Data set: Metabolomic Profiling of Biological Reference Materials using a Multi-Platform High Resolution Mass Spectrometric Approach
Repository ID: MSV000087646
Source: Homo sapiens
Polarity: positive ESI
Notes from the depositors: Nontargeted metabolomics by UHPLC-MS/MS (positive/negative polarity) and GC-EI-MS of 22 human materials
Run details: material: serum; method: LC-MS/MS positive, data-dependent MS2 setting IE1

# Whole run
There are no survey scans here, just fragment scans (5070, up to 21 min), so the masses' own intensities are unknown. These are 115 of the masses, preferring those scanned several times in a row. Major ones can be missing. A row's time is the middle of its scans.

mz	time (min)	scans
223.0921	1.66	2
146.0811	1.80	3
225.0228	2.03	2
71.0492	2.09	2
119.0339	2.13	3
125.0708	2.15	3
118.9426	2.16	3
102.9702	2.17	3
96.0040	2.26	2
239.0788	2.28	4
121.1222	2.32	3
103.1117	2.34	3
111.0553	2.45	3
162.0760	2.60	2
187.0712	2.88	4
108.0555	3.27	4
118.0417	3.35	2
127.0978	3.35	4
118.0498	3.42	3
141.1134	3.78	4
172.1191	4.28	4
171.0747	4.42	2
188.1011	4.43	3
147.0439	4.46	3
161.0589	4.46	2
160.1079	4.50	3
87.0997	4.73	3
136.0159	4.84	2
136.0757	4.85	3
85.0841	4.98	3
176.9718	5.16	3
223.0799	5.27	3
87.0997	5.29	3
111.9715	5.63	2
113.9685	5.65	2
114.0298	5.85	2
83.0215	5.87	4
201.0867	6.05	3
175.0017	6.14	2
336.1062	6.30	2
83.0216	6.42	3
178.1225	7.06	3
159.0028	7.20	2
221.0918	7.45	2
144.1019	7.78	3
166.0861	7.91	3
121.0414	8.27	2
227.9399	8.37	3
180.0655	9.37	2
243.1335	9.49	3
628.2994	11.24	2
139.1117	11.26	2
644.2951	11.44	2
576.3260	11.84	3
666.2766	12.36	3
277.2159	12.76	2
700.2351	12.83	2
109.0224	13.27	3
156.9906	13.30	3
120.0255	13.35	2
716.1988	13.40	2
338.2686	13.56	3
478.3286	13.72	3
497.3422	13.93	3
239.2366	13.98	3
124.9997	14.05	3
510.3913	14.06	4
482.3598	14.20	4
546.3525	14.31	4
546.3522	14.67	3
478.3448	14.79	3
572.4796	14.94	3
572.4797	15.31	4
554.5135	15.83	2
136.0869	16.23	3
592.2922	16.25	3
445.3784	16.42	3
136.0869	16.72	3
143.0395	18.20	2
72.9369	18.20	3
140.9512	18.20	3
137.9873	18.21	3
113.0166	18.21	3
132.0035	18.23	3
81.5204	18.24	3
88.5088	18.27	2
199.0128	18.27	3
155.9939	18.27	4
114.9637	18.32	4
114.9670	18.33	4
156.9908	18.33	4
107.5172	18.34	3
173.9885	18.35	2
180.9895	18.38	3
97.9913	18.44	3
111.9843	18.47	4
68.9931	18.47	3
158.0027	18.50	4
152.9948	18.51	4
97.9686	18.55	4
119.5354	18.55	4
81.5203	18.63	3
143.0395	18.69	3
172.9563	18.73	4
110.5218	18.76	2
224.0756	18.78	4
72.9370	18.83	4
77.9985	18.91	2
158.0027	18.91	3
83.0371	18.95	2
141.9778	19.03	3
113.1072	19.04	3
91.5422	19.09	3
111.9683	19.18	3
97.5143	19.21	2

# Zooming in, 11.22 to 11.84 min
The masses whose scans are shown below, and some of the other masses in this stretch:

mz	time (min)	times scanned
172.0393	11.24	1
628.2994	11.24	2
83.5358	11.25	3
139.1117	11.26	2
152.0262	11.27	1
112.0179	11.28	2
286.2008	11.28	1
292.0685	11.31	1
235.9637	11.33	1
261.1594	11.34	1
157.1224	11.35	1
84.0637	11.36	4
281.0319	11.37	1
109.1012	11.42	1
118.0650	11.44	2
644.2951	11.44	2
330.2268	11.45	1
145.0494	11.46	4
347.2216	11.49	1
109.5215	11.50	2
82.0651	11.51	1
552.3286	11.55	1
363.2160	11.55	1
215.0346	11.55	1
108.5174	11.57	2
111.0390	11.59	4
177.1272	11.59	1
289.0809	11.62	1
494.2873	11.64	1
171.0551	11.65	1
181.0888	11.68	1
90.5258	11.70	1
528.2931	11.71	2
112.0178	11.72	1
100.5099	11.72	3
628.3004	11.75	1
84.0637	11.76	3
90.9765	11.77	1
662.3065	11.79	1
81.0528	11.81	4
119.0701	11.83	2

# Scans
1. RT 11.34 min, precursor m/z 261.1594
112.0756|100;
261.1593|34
Composition C15H21N2O2+; not identified further.
Peak formulas, by exact mass: 112.0756 C6H10NO+ | 261.1593 precursor

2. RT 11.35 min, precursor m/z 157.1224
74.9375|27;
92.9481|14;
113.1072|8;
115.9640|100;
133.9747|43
Tentative composition C9H17O2+. This ion alone may not settle the call. Some main peaks are unassigned, so the spectrum may be mixed.

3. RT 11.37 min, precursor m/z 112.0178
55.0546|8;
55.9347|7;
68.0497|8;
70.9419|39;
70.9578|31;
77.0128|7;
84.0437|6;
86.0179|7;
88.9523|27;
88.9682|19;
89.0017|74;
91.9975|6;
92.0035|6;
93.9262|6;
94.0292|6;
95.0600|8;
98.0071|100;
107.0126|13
Likely inorganic or metal-containing ion.

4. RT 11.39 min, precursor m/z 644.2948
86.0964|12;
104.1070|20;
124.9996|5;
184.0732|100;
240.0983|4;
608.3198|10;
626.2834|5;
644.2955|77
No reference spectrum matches. Formula: undetermined. Fragments with one fitting formula: 104.1070 C5H14NO+, 86.0964 C5H12N+. Possible markers: 104.1070 (choline).

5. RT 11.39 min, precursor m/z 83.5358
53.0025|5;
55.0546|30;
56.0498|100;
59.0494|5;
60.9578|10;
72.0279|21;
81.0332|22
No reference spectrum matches. Formula: undetermined.

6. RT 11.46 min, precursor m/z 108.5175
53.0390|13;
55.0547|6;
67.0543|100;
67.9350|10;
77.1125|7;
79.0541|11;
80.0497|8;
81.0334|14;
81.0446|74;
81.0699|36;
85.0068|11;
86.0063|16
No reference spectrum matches. Formula: undetermined.

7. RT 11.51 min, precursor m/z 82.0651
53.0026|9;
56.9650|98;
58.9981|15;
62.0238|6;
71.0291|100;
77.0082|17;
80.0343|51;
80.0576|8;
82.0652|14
Composition C5H8N+; not identified further. This ion alone may not settle the call. Some main peaks are unassigned, so the spectrum may be mixed.

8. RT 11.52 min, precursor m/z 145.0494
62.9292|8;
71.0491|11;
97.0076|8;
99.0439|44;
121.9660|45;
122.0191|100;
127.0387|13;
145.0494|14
Composition C6H9O4+; not identified further. Some main peaks are unassigned, so the spectrum may be mixed.

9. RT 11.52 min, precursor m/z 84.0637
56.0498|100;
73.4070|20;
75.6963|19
Ion C4H7N2+, likely [M+H]+ of C4H6N2; structure open. What was isolated is the M+1 isotope of that ion.

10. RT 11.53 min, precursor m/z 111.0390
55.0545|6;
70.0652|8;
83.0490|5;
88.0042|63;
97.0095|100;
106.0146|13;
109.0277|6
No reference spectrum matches. Formula: undetermined.

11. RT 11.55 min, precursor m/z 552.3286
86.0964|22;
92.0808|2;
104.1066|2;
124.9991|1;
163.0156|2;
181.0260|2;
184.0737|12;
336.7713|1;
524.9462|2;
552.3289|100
Tentatively the lipid PC 18:1;O (C26H50NO9P, [M+H]+).
Peak formulas, by exact mass: 86.0964 C5H12N+ | 104.1066 C5H14NO+ | 124.9991 C2H6O4P+ | 163.0156 C5H8O4P+ | 181.0260 C5H10O5P+ | 184.0737 C5H15NO4P+ | 552.3289 precursor

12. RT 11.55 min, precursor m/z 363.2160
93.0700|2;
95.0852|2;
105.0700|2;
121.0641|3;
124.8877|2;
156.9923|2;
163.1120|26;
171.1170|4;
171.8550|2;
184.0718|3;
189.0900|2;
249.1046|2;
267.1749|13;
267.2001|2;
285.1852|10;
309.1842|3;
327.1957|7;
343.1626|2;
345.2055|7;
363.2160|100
Ion C21H31O5+, likely [M+H]+ of C21H30O5; structure open. Class: Steroids and steroid derivatives.
Ranked candidates for C21H30O5 [M+H]+: CC12CCC(=O)C=C1CCC1C2C(=O)CC2(C)C1CCC2(O)C(O)CO: 0.16 | CC12CCC(=O)C=C1CCC1C2C(=O)CC2(C)C(C(O)CO)CCC12O: 0.05 | CC(=O)C1C(O)C(O)C2C3CCC4=CC(=O)CCC4(C)C3C(O)CC12C: 0.04 | CC(=O)C1(O)CCC2C3CC4OC45CC(=O)CCC5(C)C3C(O)CC21C: 0.04 | other: 0.71
Peak formulas, by exact mass: 93.0700 C7H9+ | 95.0852 C7H11+ | 105.0700 C8H9+ | 121.0641 C8H9O+ | 163.1120 C11H15O+ | 171.1170 C13H15+ | 189.0900 C12H13O2+ | 267.1749 C19H23O+ | 285.1852 C19H25O2+ | 309.1842 C21H25O2+ | 327.1957 C21H27O3+ | 345.2055 C21H29O4+ | 363.2160 precursor

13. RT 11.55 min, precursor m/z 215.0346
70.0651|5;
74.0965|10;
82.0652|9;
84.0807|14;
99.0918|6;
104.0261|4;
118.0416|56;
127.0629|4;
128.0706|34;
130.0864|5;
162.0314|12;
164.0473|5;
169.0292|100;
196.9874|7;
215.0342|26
Ion C6H13Cl2N2O2+, likely [M+H]+ of C6H12Cl2N2O2; structure open. Class: Carboxylic acids and derivatives.
Ranked candidates for C6H12Cl2N2O2 [M+H]+: 2,6-bis(chloroamino)hexanoic acid, O=C(O)C(CCCCNCl)NCl: 0.33 | 2-amino-6-(dichloroamino)hexanoic acid, NC(CCCCN(Cl)Cl)C(=O)O: 0.16 | other: 0.51
Peak formulas, by exact mass: 70.0651 C4H8N+ | 74.0965 C4H12N+ | 82.0652 C5H8N+ | 84.0807 C5H10N+ | 99.0918 C5H11N2+ | 104.0261 C4H7ClN+ | 118.0416 C5H9ClN+ | 130.0864 C6H12NO2+ | 164.0473 C6H11ClNO2+ | 169.0292 C5H11Cl2N2+ | 215.0342 precursor

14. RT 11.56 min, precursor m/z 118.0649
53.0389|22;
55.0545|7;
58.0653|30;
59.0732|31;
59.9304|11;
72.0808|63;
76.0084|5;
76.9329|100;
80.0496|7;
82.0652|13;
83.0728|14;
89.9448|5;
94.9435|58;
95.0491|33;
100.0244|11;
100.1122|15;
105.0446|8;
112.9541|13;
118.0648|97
Composition C8H8N+; not identified further.

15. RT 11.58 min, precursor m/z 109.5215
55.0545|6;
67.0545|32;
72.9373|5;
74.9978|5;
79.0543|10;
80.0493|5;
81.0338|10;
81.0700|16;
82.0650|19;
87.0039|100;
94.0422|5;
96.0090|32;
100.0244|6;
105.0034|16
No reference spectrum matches. Formula: undetermined.

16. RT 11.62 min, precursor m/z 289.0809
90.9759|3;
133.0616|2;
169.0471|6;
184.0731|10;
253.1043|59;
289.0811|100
Tentative composition C11H19ClNaO5+.
Peak formulas, by exact mass: 133.0616 C7H10NaO+ | 169.0471 C6H10NaO4+ | 253.1043 C11H18NaO5+ | 289.0811 precursor

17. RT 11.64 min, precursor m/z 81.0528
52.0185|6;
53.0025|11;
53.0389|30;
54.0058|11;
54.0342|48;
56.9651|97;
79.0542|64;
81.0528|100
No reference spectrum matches. Formula: undetermined.

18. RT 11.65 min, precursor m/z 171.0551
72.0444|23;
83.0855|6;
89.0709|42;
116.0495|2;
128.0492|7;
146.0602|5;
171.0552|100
Tentative composition C10H7N2O+. This spectrum alone may not be enough to confirm it.

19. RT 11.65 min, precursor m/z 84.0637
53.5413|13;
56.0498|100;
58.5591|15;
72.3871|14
Ion C4H7N2+, likely [M+H]+ of C4H6N2; structure open. What was isolated is the M+1 isotope of that ion.

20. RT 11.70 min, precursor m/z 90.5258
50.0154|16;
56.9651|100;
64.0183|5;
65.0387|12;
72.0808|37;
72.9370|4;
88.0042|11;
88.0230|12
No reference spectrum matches. Formula: undetermined.

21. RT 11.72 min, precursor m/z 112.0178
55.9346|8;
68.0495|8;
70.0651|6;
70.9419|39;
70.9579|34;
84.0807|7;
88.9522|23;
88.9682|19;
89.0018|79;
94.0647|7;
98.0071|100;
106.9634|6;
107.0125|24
Likely inorganic or metal-containing ion.

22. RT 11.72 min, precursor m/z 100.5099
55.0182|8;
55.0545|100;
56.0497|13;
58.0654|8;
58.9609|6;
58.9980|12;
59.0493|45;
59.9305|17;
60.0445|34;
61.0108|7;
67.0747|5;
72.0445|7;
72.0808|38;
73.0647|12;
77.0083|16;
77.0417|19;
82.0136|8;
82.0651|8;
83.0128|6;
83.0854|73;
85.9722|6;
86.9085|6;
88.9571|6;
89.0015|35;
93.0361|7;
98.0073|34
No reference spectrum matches. Formula: undetermined.

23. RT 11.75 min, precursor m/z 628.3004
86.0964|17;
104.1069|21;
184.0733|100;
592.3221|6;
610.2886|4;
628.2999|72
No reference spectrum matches. Formula: undetermined. Fragments with one fitting formula: 104.1069 C5H14NO+, 86.0964 C5H12N+. Possible markers: 104.1069 (choline).

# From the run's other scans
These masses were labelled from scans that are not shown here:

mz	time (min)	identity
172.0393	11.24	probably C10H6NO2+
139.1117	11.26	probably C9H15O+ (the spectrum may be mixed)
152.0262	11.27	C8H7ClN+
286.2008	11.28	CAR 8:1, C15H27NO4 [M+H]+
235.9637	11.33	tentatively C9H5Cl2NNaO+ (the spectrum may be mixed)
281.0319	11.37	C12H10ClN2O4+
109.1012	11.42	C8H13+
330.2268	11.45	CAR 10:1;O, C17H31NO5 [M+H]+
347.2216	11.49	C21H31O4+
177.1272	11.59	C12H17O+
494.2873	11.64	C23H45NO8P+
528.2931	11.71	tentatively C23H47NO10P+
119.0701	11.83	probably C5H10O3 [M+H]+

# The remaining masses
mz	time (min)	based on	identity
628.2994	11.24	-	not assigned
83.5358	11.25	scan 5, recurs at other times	not assigned (perhaps background, or a peak's tail)
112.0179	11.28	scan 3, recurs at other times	probably an inorganic or metal-containing ion (perhaps background, or a peak's tail)
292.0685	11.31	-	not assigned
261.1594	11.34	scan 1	C15H21N2O2+
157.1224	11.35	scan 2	tentatively C9H17O2+ (the spectrum may be mixed)
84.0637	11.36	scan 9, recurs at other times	perhaps an isotope peak of C4H7N2+ (perhaps background, or a peak's tail)
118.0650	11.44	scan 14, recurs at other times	probably C8H8N+ (perhaps background, or a peak's tail)
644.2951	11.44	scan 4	not assigned
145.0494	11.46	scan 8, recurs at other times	probably C6H9O4+ (the spectrum may be mixed) (perhaps background, or a peak's tail)
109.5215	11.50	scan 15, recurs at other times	not assigned (perhaps background, or a peak's tail)
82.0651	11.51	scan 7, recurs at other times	probably C5H8N+ (the spectrum may be mixed) (perhaps background, or a peak's tail)
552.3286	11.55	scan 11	tentatively PC 18:1;O, C26H50NO9P [M+H]+
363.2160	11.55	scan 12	probably C21H30O5 [M+H]+
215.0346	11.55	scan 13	probably C6H12Cl2N2O2 [M+H]+
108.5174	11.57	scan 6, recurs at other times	not assigned (perhaps background, or a peak's tail)
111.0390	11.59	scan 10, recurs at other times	not assigned (perhaps background, or a peak's tail)
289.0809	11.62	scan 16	tentatively C11H19ClNaO5+
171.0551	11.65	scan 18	tentatively C10H7N2O+
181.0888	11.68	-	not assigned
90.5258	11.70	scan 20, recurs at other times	not assigned (perhaps background, or a peak's tail)
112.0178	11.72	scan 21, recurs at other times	probably an inorganic or metal-containing ion (perhaps background, or a peak's tail)
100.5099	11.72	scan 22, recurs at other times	not assigned (perhaps background, or a peak's tail)
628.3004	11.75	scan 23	not assigned
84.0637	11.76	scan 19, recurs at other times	perhaps an isotope peak of C4H7N2+ (perhaps background, or a peak's tail)
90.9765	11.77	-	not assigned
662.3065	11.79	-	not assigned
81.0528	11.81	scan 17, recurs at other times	not assigned (perhaps background, or a peak's tail)